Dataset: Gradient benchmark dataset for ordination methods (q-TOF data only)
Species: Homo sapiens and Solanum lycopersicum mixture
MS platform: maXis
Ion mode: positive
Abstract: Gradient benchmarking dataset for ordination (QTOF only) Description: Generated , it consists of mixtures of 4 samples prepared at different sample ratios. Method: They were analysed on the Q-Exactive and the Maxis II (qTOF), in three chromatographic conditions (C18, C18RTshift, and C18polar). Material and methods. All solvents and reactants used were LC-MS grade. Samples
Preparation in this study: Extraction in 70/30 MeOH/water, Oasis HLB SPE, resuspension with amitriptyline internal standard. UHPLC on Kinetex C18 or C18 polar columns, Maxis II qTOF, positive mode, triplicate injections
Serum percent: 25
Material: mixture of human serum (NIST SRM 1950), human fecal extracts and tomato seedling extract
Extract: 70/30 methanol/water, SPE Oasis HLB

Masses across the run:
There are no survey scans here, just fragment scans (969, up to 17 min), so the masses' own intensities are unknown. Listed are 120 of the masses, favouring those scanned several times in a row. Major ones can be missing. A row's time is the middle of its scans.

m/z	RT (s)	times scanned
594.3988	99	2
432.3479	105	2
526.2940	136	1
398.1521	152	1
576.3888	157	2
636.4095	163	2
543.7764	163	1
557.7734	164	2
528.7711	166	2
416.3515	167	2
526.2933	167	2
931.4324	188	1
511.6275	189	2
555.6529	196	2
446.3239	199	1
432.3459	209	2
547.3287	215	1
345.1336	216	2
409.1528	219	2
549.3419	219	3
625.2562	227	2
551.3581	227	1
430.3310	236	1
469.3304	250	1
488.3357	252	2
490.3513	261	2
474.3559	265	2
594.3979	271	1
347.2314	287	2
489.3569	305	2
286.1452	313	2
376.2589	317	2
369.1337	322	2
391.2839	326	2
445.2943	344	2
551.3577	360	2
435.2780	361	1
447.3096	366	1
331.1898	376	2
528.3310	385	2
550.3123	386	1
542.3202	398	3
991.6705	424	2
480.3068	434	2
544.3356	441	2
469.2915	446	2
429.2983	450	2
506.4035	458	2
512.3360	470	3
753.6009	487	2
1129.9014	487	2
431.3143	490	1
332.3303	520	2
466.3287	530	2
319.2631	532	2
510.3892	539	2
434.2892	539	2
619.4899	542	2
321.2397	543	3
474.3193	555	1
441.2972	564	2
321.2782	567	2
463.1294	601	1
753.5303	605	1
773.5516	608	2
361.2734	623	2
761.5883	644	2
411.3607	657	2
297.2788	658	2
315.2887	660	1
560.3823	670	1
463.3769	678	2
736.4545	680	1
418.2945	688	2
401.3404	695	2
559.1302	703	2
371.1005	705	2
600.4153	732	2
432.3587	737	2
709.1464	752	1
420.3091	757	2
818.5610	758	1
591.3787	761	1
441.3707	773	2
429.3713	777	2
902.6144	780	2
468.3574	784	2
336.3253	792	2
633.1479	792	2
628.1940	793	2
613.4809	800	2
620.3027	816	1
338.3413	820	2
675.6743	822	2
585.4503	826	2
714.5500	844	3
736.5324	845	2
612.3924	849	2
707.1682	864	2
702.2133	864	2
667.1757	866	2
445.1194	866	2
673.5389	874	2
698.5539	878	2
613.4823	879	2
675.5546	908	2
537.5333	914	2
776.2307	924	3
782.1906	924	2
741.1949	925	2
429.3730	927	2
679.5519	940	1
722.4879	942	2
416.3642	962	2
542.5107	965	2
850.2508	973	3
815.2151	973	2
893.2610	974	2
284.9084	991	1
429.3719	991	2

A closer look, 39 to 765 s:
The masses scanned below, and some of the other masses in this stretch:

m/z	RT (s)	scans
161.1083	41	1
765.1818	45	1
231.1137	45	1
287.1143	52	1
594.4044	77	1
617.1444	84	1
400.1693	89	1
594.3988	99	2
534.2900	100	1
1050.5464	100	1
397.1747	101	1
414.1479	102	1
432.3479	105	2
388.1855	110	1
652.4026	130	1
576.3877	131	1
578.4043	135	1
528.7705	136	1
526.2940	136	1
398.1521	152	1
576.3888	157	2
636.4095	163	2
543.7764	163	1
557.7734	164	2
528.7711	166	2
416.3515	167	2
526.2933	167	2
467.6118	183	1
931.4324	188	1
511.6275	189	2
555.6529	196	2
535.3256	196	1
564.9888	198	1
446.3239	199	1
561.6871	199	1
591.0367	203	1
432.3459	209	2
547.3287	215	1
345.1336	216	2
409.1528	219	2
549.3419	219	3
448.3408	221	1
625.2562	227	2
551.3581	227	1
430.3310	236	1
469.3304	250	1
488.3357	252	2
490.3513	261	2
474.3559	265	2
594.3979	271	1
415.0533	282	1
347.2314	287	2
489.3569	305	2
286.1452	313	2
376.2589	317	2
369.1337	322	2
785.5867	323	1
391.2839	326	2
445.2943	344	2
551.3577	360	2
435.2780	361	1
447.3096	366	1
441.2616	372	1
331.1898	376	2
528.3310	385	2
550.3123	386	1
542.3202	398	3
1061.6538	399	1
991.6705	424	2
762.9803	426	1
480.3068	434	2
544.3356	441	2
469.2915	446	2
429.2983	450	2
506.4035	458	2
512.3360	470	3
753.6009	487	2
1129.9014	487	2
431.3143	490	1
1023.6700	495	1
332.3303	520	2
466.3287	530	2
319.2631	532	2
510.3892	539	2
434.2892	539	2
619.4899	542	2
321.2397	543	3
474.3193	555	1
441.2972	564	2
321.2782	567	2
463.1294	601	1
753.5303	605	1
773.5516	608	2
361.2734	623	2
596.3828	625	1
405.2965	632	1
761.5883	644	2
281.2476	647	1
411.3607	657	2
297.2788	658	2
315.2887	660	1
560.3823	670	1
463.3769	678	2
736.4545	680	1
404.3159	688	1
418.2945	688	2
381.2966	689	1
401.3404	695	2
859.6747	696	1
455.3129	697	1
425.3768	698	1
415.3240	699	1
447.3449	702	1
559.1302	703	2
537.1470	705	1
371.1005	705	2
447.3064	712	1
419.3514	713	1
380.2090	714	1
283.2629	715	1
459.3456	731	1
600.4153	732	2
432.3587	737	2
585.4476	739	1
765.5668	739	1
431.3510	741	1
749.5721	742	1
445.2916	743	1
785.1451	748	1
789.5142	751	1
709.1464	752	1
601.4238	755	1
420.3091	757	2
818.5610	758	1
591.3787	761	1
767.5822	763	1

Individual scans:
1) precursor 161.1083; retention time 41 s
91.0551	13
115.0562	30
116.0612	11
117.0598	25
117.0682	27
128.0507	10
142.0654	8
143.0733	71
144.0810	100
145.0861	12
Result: [M+H]+ of C10H12N2, probably Tryptamine, NCCc1c[nH]c2ccccc12.
Assigned peaks: m/z 91.0551 C7H7+ loss of C3H6N2; m/z 143.0733 C10H9N+•; m/z 144.0810 C10H10N+ loss of NH3
Structure candidates for C10H12N2 [M+H]+, most likely first: 0.83 Tryptamine, NCCc1c[nH]c2ccccc12; 0.17 other

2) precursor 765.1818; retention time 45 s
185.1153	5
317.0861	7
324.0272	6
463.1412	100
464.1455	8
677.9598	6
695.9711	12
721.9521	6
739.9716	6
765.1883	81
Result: Likely quercetin 3-(2G-xylosylrutinoside), CC1OC(OCC2OC(Oc3c(-c4ccc(O)c(O)c4)oc4cc(O)cc(O)c4c3=O)C(OC3OCC(O)C(O)C3O)C(O)C2O)C(O)C(O)C1O or a close isomer (C32H38O20, [M+Na]+).
Assigned peaks: m/z 185.1153 C8H18NaO3+; m/z 765.1883 C32H38NaO20+ (precursor)
Structure candidates for C32H38O20 [M+Na]+, most likely first: 0.06 quercetin 3-(2G-xylosylrutinoside), CC1OC(OCC2OC(Oc3c(-c4ccc(O)c(O)c4)oc4cc(O)cc(O)c4c3=O)C(OC3OCC(O)C(O)C3O)C(O)C2O)C(O)C(O)C1O; 0.05 CC1OC(OCC2OC(Oc3c(-c4ccc(O)c(O)c4)oc4cc(O)cc(O)c4c3=O)C(OC3OCC(O)(CO)C3O)C(O)C2O)C(O)C(O)C1O; 0.04 Helicianeoide B, CC1OC(Oc2c(-c3ccc(O)c(O)c3)oc3cc(O)cc(O)c3c2=O)C(OC2OC(COC3OCC(O)C(O)C3O)C(O)C(O)C2O)C(O)C1O; 0.85 other

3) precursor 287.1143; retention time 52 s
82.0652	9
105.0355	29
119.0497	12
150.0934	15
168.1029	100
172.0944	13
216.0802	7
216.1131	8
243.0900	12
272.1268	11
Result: Best ion formula, uncertain: C14H15N4O3+. A better scan would help confirm this.

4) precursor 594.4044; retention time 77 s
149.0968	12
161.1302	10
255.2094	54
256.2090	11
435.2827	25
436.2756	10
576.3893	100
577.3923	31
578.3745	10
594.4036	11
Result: Best ion formula, uncertain: C33H56NO8+. A better scan would help confirm this.
Assigned peaks: m/z 149.0968 C10H13O+; m/z 256.2090 C18H26N+; m/z 576.3893 C33H54NO7+ loss of H2O; m/z 578.3745 C32H52NO8+ loss of CH4; m/z 594.4036 C33H56NO8+ (precursor)

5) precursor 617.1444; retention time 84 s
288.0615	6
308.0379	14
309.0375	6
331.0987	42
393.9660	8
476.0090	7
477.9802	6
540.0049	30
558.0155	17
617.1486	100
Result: [M+Na]+ of C27H30O15; a weak lead is kaempferol-3-O-rutinoside, CC1OC(OCC2OC(Oc3c(-c4ccc(O)cc4)oc4cc(O)cc(O)c4c3=O)C(O)C(O)C2O)C(O)C(O)C1O or something close to it.

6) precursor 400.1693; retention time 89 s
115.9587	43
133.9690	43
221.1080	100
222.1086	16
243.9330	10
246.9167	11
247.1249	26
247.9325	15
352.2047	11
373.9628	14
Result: Likely Quetiapine Sulfoxide, [O-][S+]1c2ccccc2N=C(N2CCN(CCOCCO)CC2)c2ccccc21 or a close isomer (C21H25N3O3S, [M+H]+).
Assigned peaks: m/z 221.1080 C15H13N2+; m/z 247.1249 C17H15N2+; m/z 352.2047 C21H26N3O2+ loss of OS
Structure candidates for C21H25N3O3S [M+H]+, most likely first: 0.43 Quetiapine Sulfoxide, [O-][S+]1c2ccccc2N=C(N2CCN(CCOCCO)CC2)c2ccccc21; 0.07 [O-][N+]1(CCOCCO)CCN(C2=Nc3ccccc3Sc3ccccc32)CC1; 0.50 other

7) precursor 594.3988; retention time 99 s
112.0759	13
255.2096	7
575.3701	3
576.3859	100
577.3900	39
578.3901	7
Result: Composition C33H56NO8+; not identified further. A better scan would help confirm this.

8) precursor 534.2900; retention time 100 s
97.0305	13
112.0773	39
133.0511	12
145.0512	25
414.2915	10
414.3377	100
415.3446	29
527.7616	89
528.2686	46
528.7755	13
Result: Best ion formula, uncertain: C25H44NO11+. Much of the strong signal is not assigned to this ion.

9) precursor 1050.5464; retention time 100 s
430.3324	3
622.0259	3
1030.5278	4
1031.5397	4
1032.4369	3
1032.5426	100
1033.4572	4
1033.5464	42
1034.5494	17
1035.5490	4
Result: Ion C50H84NO22+, likely [M+H]+ of C50H83NO22; structure open. Likely class: Steroids and steroid derivatives. A better scan would help confirm this.
Assigned peaks: m/z 1032.5426 C50H82NO21+ loss of H2O
Structure candidates for C50H83NO22 [M+H]+, most likely first: 0.15 Lycoperoside H, CC1CNC2C(C)C3C(CC4C5CCC6CC(OC7OC(CO)C(OC8OC(CO)C(O)C(OC9OCC(O)C(O)C9O)C8OC8OC(CO)C(O)C(O)C8O)C(O)C7O)CCC6(C)C5CCC43C)OC2(O)C1; 0.12 CC1CNC2(OC3CC4C5CCC6CC(OC7OC(CO)C(OC8OC(CO)C(O)C(OC9OCC(O)C(O)C9O)C8OC8OC(CO)C(O)C(O)C8O)C(O)C7O)CCC6(C)C5CCC4(C)C3C2C)C(O)C1 (in silico); 0.73 other

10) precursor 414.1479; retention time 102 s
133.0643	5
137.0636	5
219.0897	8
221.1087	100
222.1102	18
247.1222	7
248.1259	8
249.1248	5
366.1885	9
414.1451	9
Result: Ion C21H24N3O4S+, likely [M+H]+ of C21H23N3O4S; structure open.
Assigned peaks: m/z 137.0636 C5H13O2S+; m/z 221.1087 C15H13N2+; m/z 249.1248 C13H17N2O3+; m/z 414.1451 C21H24N3O4S+ (precursor)

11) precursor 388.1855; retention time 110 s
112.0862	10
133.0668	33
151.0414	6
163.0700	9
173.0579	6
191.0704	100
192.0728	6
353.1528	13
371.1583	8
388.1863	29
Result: Ion C20H26N3O5+, likely [M+H]+ of C20H25N3O5; structure open.
Assigned peaks: m/z 112.0862 C5H10N3+; m/z 191.0704 C11H11O3+; m/z 353.1528 C20H21N2O4+ loss of H2O + NH3; m/z 388.1863 C20H26N3O5+ (precursor)

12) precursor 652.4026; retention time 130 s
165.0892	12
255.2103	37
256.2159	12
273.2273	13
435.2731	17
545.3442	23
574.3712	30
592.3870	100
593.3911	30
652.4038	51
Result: Ion C35H58NO10+, likely [M+H]+ of C35H57NO10; structure open.
Assigned peaks: m/z 255.2103 C19H27+; m/z 435.2731 C25H39O6+; m/z 574.3712 C30H54O10+•; m/z 592.3870 C33H54NO8+ loss of C2H4O2; m/z 652.4038 C35H58NO10+ (precursor)
Structure candidates for C35H57NO10 [M+H]+, most likely first: 0.21 CC(=O)OC1CC(CO)CNC12OC1CC3C4CCC5CC(OC6OC(CO)C(O)C(O)C6O)CCC5(C)C4CCC3(C)C1C2C (in silico); 0.79 other

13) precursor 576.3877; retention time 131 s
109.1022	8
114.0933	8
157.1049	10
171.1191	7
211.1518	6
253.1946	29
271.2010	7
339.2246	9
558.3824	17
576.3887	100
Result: Ion C33H54NO7+, likely [M+H]+ of C33H53NO7; structure open.
Assigned peaks: m/z 109.1022 C8H13+; m/z 253.1946 C19H25+; m/z 558.3824 C33H52NO6+ loss of H2O; m/z 576.3887 C33H54NO7+ (precursor)
Structure candidates, most likely first: 0.39 3beta-{O-glucopyranosyloxy}-22alphaN-spirosol-5-ene, CC1CCC2(NC1)OC1CC3C4CC=C5CC(OC6OC(CO)C(O)C(O)C6O)CCC5(C)C4CCC3(C)C1C2C as [M+H]+; 0.06 CC1CCC2(OC1)OC1CC3C4CC=C5CC(OC6OC7COC(C7O)C6O)CCC5(C)C4CCC3(C)C1C2C as [M+NH4]+; 0.55 other

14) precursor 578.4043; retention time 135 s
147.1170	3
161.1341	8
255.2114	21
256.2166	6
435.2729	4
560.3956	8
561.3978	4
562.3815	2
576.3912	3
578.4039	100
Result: [M+H]+ of C33H55NO7; a weak lead is CC1CCC2(NC1)OC1CC3C4CCC5CC(OC6OC(CO)C(O)C(O)C6O)CCC5(C)C4CCC3(C)C1C2C or something close to it.
Assigned peaks: m/z 147.1170 C11H15+; m/z 161.1341 C12H17+; m/z 255.2114 C19H27+; m/z 435.2729 C25H39O6+; m/z 560.3956 C33H54NO6+ loss of H2O; m/z 578.4039 C33H56NO7+ (precursor)

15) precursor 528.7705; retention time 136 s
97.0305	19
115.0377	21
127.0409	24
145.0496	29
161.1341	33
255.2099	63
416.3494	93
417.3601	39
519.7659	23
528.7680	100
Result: By mass alone: 161.1341 C12H17+.

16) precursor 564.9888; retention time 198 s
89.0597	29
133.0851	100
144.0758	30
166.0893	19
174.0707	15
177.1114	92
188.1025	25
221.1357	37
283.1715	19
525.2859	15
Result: By mass alone: 89.0597 C4H9O2+. Commonly read as 89.0597 (polyethylene glycol unit), though other structures fit.

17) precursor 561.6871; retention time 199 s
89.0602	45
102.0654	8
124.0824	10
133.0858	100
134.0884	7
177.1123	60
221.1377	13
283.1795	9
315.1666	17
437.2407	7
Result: By mass alone: 102.0654 C3H8N3O+, 89.0602 C4H9O2+. Commonly read as 89.0602 (polyethylene glycol unit), though other structures fit.

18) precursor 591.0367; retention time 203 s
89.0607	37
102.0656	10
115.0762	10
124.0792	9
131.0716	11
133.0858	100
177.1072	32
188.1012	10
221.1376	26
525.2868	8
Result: By mass alone: 131.0716 C6H11O3+, 102.0656 C3H8N3O+, 89.0607 C4H9O2+. Commonly read as 89.0607 (polyethylene glycol unit), though other structures fit.

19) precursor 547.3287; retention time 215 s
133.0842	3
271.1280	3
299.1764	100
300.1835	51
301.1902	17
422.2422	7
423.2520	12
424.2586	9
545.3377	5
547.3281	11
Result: Ion C32H43N4O4+, likely [M+H]+ of C32H42N4O4; structure open.
Assigned peaks: m/z 299.1764 C18H23N2O2+; m/z 300.1835 C18H24N2O2+•; m/z 423.2520 C27H35O4+; m/z 424.2586 C25H34N3O3+; m/z 547.3281 C32H43N4O4+ (precursor)

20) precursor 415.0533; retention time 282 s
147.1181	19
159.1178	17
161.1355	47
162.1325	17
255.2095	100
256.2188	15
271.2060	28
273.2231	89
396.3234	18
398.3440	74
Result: By mass alone: 159.1178 C12H15+, 147.1181 C11H15+.

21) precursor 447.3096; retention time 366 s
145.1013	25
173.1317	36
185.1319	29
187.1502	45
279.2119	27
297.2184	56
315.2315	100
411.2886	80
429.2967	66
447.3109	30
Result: Ion C27H43O5+, likely [M+H]+ of C27H42O5; structure open.
Assigned peaks: m/z 145.1013 C11H13+; m/z 185.1319 C14H17+; m/z 187.1502 C14H19+; m/z 315.2315 C21H31O2+; m/z 411.2886 C27H39O3+ loss of 2 H2O; m/z 447.3109 C27H43O5+ (precursor)
Structure candidates for C27H42O5 [M+H]+, most likely first: 0.25 CC1CCC2(OC1)OC1CC3C4CCC5CC(O)C(O)CC5(C)C4CC(=O)C3(C)C1C2C; 0.12 CC1CCC2(OC1)OC1CC3C4CCC5CC(O)CCC5(C)C4CC(=O)C3(C)C1(O)C2C; 0.04 CC1CCC2(OC1)OC1(O)CC3C4CCC5CC(O)CCC5(C)C4CC(=O)C3(C)C1C2C; 0.59 other

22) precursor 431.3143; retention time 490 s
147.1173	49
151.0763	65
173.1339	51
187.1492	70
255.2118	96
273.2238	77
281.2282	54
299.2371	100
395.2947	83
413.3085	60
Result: C27H42O4, [M+H]+: Hecogenin or an isomer (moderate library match). CC1CCC2(OC1)OC1CC3C4CCC5CC(O)CCC5(C)C4CC(=O)C3(C)C1C2C.
Assigned peaks: m/z 147.1173 C11H15+; m/z 173.1339 C13H17+; m/z 187.1492 C14H19+; m/z 281.2282 C21H29+; m/z 299.2371 C21H31O+; m/z 395.2947 C27H39O2+ loss of 2 H2O; m/z 413.3085 C27H41O3+ loss of H2O

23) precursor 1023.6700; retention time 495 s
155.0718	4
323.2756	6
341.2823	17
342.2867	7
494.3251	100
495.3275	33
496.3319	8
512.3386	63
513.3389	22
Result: Best ion formula, uncertain: C62H91N2O10+.
Assigned peaks: m/z 323.2756 C24H35+; m/z 341.2823 C19H37N2O3+; m/z 512.3386 C31H46NO5+

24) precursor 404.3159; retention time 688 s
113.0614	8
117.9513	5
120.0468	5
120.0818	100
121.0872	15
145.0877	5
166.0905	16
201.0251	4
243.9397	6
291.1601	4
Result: Likely Phe-C16:0, CCCCCCCCCCCCCCCC(=O)NC(Cc1ccccc1)C(=O)O or a close isomer (C25H41NO3, [M+H]+).
Assigned peaks: m/z 113.0614 C6H9O2+; m/z 120.0818 C8H10N+; m/z 145.0877 C7H13O3+

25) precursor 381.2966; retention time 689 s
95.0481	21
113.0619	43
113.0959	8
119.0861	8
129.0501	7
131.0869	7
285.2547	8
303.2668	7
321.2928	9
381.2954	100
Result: By mass alone: 131.0869 C10H11+, 119.0861 C9H11+.

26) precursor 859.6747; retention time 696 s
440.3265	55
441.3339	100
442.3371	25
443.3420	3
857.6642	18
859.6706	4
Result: Best ion formula, uncertain: C54H92NaO6+. Likely class: Steroids and steroid derivatives.
Assigned peaks: m/z 440.3265 C27H45NaO3+•; m/z 441.3339 C27H46NaO3+

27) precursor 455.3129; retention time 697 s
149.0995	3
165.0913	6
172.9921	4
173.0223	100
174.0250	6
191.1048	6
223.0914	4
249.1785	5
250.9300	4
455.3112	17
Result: Best ion formula, uncertain: C27H44NaO4+.
Assigned peaks: m/z 165.0913 C10H13O2+; m/z 173.0223 C8H6NaO3+; m/z 191.1048 C10H16NaO2+; m/z 455.3112 C27H44NaO4+ (precursor)

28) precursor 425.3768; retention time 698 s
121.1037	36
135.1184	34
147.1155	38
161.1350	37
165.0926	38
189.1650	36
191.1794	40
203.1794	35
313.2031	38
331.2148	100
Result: Composition C30H49O+; not identified further. Much of the strong signal is not assigned to this ion.

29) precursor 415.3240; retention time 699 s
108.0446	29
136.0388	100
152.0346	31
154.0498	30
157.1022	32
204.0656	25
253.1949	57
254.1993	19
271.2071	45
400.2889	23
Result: By mass alone: 157.1022 C12H13+.

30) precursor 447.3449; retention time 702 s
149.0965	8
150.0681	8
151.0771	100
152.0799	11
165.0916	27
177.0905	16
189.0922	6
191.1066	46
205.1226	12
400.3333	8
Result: [M+H]+ of C28H46O4; a weak lead is 13'-Carboxy-gamma-tocopherol, Cc1c(O)cc2c(c1C)OC(C)(CCCC(C)CCCC(C)CCCC(C)C(=O)O)CC2 or something close to it. Likely class: Prenol lipids.
Assigned peaks: m/z 149.0965 C10H13O+; m/z 151.0771 C9H11O2+; m/z 165.0916 C10H13O2+; m/z 177.0905 C11H13O2+; m/z 189.0922 C12H13O2+; m/z 191.1066 C12H15O2+; m/z 205.1226 C13H17O2+

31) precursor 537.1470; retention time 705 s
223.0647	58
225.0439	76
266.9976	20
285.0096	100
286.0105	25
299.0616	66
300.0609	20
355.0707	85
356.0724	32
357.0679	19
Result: Reads as siloxane background ion.

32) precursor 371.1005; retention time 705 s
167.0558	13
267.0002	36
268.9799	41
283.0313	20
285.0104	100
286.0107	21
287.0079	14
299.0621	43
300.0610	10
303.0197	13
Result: Reads as siloxane background ion.

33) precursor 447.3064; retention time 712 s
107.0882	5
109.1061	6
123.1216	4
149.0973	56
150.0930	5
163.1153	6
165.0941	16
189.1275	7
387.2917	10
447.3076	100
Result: By mass alone: 150.0930 C9H12NO+, 149.0973 C10H13O+.

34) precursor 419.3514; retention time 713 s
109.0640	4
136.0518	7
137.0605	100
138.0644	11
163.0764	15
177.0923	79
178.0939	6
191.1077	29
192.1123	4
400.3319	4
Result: [M+H]+ of C27H46O3; a weak lead is Cc1cc(O)cc2c1OC(C)(CCCC(C)CCCC(C)CCCC(C)CO)CC2 or something close to it.
Assigned peaks: m/z 137.0605 C8H9O2+; m/z 163.0764 C10H11O2+; m/z 177.0923 C11H13O2+; m/z 191.1077 C12H15O2+
Structure candidates for C27H46O3 [M+H]+, most likely first: 0.49 Cc1cc(O)cc2c1OC(C)(CCCC(C)CCCC(C)CCCC(C)CO)CC2; 0.51 other

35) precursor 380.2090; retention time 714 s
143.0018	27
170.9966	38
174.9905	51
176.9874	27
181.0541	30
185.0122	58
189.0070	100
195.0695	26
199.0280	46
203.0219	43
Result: Reads as metal adduct ion.

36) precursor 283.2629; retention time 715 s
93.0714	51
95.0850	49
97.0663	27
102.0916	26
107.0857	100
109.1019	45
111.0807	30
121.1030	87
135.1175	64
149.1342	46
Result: Ion C18H35O2+, likely [M+H]+ of C18H34O2; structure open. Likely class: Fatty Acyls.
Assigned peaks: m/z 93.0714 C7H9+; m/z 95.0850 C7H11+; m/z 97.0663 C6H9O+; m/z 107.0857 C8H11+; m/z 109.1019 C8H13+; m/z 111.0807 C7H11O+; m/z 121.1030 C9H13+; m/z 135.1175 C10H15+; m/z 149.1342 C11H17+

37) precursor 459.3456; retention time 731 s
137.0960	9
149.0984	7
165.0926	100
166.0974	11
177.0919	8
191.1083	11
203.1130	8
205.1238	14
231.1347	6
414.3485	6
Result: Ion C29H47O4+, likely [M+H]+ of C29H46O4; structure open. Likely class: Prenol lipids.
Assigned peaks: m/z 137.0960 C9H13O+; m/z 165.0926 C10H13O2+; m/z 177.0919 C11H13O2+; m/z 191.1083 C12H15O2+; m/z 205.1238 C13H17O2+
Structure candidates for C29H46O4 [M+H]+, most likely first: 0.13 CC(=CCCC(C)CCCC(C)CCCC1(C)CCc2c(C)c(O)c(C)c(C)c2O1)C(=O)O (in silico); 0.10 Cc1c(C)c2c(c(C=O)c1O)CCC(C)(C(=O)CCC(C)CCCC(C)CCCC(C)C)O2; 0.77 other

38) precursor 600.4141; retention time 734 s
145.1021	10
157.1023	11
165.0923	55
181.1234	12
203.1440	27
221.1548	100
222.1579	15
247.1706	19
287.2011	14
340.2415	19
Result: By mass alone: 157.1023 C12H13+, 145.1021 C11H13+.

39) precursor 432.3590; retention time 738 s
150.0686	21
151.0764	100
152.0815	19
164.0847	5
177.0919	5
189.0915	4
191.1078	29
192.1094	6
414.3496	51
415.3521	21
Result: Mass differences fit H2O to 414.3496. Tentative formulas, best first: C26H46N3O2+ 0.82. The first would be C26H45N3O2 as [M+H]+. Under C26H46N3O2+: peaks explained: 414.3496 C26H44N3O+, 191.1078 C12H15O2+, 189.0915 C12H13O2+, 177.0919 C11H13O2+, 151.0764 C9H11O2+.

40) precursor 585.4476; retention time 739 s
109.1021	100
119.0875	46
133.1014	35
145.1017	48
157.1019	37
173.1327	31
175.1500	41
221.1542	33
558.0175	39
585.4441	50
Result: By mass alone: 157.1019 C12H13+, 145.1017 C11H13+, 133.1014 C10H13+, 109.1021 C8H13+.

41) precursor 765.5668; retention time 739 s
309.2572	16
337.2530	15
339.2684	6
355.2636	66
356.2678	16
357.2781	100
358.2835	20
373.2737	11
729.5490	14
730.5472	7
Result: Ion C48H77O7+, likely [M+H]+ of C48H76O7; structure open. Likely class: Steroids and steroid derivatives.
Assigned peaks: m/z 309.2572 C23H33+; m/z 337.2530 C24H33O+; m/z 339.2684 C24H35O+; m/z 355.2636 C24H35O2+; m/z 357.2781 C24H37O2+; m/z 373.2737 C24H37O3+; m/z 729.5490 C48H73O5+ loss of 2 H2O
Structure candidates for C48H76O7 [M+H]+, most likely first: 0.15 CC(CCC(=O)OC1CCC2(C)C(CCC3C2CC(O)C2(C)C(C(C)CCC(=O)O)CCC32)C1)C1CCC2C3CCC4CC(O)CCC4(C)C3CC(=O)C12C; 0.08 CC(CCC(=O)OC1CCC2(C)C(C1)CC(O)C1C2CCC2(C)C(C(C)CCC(=O)O)CCC12)C1CCC2C3C(=O)CC4CC(O)CCC4(C)C3CCC12C; 0.77 other

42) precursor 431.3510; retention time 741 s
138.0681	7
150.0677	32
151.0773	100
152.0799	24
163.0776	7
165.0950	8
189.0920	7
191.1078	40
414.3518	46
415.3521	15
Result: Composition C28H47O3+; not identified further. A better scan would help confirm this. Much of the strong signal is not assigned to this ion.

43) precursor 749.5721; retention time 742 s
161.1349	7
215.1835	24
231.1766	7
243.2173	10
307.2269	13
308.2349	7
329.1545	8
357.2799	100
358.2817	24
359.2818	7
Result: Best ion formula, uncertain: C48H77O6+. This ion alone may not settle the call.
Assigned peaks: m/z 231.1766 C16H23O+; m/z 307.2269 C19H31O3+; m/z 329.1545 C23H21O2+; m/z 357.2799 C24H37O2+

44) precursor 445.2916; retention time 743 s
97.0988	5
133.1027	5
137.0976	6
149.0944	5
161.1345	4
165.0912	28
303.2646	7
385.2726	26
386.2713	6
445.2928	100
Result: Best ion formula, uncertain: C25H42NaO5+. A better scan would help confirm this.
Assigned peaks: m/z 133.1027 C10H13+; m/z 137.0976 C9H13O+; m/z 149.0944 C8H14NaO+; m/z 165.0912 C10H13O2+; m/z 385.2726 C23H38NaO3+ loss of C2H4O2; m/z 445.2928 C25H42NaO5+ (precursor)

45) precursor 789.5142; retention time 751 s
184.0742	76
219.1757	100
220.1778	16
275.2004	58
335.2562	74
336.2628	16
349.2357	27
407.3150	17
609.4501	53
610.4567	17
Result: Best ion formula, uncertain: C42H75N2NaO8P+. This ion alone may not settle the call.
Assigned peaks: m/z 219.1757 C15H23O+

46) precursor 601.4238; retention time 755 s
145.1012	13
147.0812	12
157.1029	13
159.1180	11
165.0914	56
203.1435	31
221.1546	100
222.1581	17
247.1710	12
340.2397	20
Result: Best ion formula, uncertain: C40H57O4+.
Assigned peaks: m/z 145.1012 C11H13+; m/z 147.0812 C10H11O+; m/z 157.1029 C12H13+; m/z 159.1180 C12H15+; m/z 165.0914 C10H13O2+; m/z 203.1435 C14H19O+; m/z 221.1546 C14H21O2+; m/z 247.1710 C16H23O2+; m/z 340.2397 C23H32O2+•

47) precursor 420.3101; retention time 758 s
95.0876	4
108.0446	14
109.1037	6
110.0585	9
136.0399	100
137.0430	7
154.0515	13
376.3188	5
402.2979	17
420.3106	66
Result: Likely 2-hydroxy-5-(octadecanoylamino)benzoic acid, CCCCCCCCCCCCCCCCCC(=O)Nc1ccc(O)c(C(=O)O)c1 or a close isomer (C25H41NO4, [M+H]+). Likely class: Benzene and substituted derivatives.
Assigned peaks: m/z 108.0446 C6H6NO+; m/z 136.0399 C7H6NO2+; m/z 154.0515 C7H8NO3+; m/z 420.3106 C25H42NO4+ (precursor)

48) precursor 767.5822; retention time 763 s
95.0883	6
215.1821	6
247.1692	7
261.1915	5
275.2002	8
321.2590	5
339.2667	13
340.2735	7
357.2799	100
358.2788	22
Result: Best ion formula, uncertain: C48H79O7+. A better scan would help confirm this.
Assigned peaks: m/z 247.1692 C16H23O2+; m/z 275.2002 C18H27O2+; m/z 321.2590 C24H33+; m/z 357.2799 C24H37O2+

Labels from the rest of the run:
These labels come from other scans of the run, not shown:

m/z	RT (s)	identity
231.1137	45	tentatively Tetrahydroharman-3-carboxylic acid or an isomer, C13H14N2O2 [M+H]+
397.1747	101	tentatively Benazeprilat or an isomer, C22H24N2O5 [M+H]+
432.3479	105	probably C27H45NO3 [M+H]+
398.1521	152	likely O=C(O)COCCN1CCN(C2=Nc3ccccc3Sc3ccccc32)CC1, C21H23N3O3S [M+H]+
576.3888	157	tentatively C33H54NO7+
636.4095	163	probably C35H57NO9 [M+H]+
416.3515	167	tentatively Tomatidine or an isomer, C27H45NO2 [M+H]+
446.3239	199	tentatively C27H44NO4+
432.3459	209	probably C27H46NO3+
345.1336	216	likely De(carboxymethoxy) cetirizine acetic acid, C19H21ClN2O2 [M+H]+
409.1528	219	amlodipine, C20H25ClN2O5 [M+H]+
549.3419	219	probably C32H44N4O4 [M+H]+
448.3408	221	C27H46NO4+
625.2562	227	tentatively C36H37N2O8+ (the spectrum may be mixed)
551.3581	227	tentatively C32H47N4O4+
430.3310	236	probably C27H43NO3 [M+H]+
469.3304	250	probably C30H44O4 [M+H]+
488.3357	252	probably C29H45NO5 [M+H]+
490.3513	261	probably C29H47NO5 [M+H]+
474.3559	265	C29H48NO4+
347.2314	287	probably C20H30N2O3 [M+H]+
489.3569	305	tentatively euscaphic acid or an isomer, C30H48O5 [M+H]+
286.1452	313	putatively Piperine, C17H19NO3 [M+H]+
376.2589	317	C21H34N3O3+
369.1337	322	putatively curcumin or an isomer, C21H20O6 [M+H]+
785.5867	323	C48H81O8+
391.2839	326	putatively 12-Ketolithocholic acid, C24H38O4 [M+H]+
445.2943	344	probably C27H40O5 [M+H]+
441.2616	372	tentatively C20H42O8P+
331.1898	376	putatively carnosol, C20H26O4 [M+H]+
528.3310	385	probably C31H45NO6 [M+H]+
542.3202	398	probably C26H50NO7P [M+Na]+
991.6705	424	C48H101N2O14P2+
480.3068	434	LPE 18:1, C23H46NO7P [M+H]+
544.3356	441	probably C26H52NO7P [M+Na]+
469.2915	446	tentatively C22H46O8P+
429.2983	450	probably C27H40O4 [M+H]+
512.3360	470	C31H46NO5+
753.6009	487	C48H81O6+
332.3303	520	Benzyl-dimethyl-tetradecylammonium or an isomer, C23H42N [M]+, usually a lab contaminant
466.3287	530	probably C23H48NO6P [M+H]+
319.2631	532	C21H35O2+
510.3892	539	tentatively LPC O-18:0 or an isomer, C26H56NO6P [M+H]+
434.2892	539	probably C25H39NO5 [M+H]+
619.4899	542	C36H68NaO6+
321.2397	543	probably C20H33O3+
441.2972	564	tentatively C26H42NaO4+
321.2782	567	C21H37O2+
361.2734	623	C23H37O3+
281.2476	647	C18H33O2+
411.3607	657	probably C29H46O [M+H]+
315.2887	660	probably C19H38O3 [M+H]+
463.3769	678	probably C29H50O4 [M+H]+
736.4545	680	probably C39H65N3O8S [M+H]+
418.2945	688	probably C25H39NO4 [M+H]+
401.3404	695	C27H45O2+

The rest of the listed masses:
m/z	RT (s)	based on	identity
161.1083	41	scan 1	likely Tryptamine, C10H12N2 [M+H]+
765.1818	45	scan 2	likely quercetin 3-(2G-xylosylrutinoside) or an isomer, C32H38O20 [M+Na]+
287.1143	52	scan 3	tentatively C14H15N4O3+
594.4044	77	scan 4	tentatively C33H56NO8+
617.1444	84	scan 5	tentatively kaempferol-3-O-rutinoside or an isomer, C27H30O15 [M+Na]+
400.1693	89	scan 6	likely Quetiapine Sulfoxide or an isomer, C21H25N3O3S [M+H]+
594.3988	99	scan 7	probably C33H56NO8+
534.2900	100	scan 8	tentatively C25H44NO11+ (the spectrum may be mixed)
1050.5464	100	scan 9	probably C50H83NO22 [M+H]+
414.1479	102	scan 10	probably C21H23N3O4S [M+H]+
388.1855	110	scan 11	probably C20H25N3O5 [M+H]+
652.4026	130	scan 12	probably C35H57NO10 [M+H]+
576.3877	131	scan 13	probably C33H53NO7 [M+H]+
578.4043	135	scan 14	tentatively CC1CCC2(NC1)OC1CC3C4CCC5CC(OC6OC(CO)C(O)C(O)C6O)CCC5(C)C4CCC3(C)C1C2C or an isomer, C33H55NO7 [M+H]+
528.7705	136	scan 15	no label
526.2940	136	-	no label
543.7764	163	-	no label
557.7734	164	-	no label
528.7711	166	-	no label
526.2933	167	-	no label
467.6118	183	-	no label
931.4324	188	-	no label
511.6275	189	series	probably a PEG-type polymer or detergent, one of a series 44.026 Da apart in neutral mass
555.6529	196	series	probably a PEG-type polymer or detergent, one of a series 44.026 Da apart in neutral mass
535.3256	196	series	probably a PEG-type polymer or detergent, one of a series 44.026 Da apart in neutral mass
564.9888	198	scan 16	no label
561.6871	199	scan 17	no label
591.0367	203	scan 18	no label
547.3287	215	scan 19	probably C32H42N4O4 [M+H]+
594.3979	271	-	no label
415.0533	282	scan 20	no label
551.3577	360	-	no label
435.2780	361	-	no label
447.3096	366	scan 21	probably C27H42O5 [M+H]+
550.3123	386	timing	probably [M+Na]+ of the molecule that gives 528.3310 (C31H45NO6)
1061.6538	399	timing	probably [2M+Na]+ of the molecule that gives 542.3202 (C26H50NO7P)
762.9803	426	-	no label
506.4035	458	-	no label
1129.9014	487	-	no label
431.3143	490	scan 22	tentatively Hecogenin or an isomer, C27H42O4 [M+H]+
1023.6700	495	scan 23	tentatively C62H91N2O10+
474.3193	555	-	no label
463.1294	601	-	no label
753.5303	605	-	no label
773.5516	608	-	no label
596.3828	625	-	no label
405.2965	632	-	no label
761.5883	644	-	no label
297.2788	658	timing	probably [M+H-H2O]+ of the molecule that gives 315.2887 (C19H38O3)
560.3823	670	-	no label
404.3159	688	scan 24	likely Phe-C16:0 or an isomer, C25H41NO3 [M+H]+
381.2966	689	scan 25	no label
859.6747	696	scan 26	tentatively C54H92NaO6+
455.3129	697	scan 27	tentatively C27H44NaO4+
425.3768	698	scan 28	probably C30H49O+ (the spectrum may be mixed)
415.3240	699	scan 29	no label
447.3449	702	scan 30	tentatively 13'-Carboxy-gamma-tocopherol or an isomer, C28H46O4 [M+H]+
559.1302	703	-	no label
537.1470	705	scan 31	probably a siloxane background ion
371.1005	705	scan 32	probably a siloxane background ion
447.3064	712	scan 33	no label
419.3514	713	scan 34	tentatively Cc1cc(O)cc2c1OC(C)(CCCC(C)CCCC(C)CCCC(C)CO)CC2 or an isomer, C27H46O3 [M+H]+
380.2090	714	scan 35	probably a metal adduct ion
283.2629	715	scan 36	probably C18H34O2 [M+H]+
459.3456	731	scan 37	probably C29H46O4 [M+H]+
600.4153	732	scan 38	no label
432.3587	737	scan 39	no label
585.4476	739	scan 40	no label
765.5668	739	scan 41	probably C48H76O7 [M+H]+
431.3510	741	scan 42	probably C28H47O3+ (the spectrum may be mixed)
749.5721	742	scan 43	tentatively C48H77O6+
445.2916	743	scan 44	tentatively C25H42NaO5+
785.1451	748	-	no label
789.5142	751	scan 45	tentatively C42H75N2NaO8P+
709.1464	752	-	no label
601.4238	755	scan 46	tentatively C40H57O4+
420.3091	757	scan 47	likely 2-hydroxy-5-(octadecanoylamino)benzoic acid or an isomer, C25H41NO4 [M+H]+
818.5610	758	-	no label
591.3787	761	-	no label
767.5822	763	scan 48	tentatively C48H79O7+

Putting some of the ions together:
- At 385 s, 2 masses probably come from one molecule, C31H45NO6: 528.3310 [M+H]+ and 550.3123 [M+Na]+.
- At 398 s, 2 masses probably come from one molecule, C26H50NO7P: 542.3202 [M+Na]+ and 1061.6538 [2M+Na]+.
- At 660 s, 2 masses probably come from one molecule, C19H38O3: 315.2887 [M+H]+ and 297.2788 [M+H-H2O]+.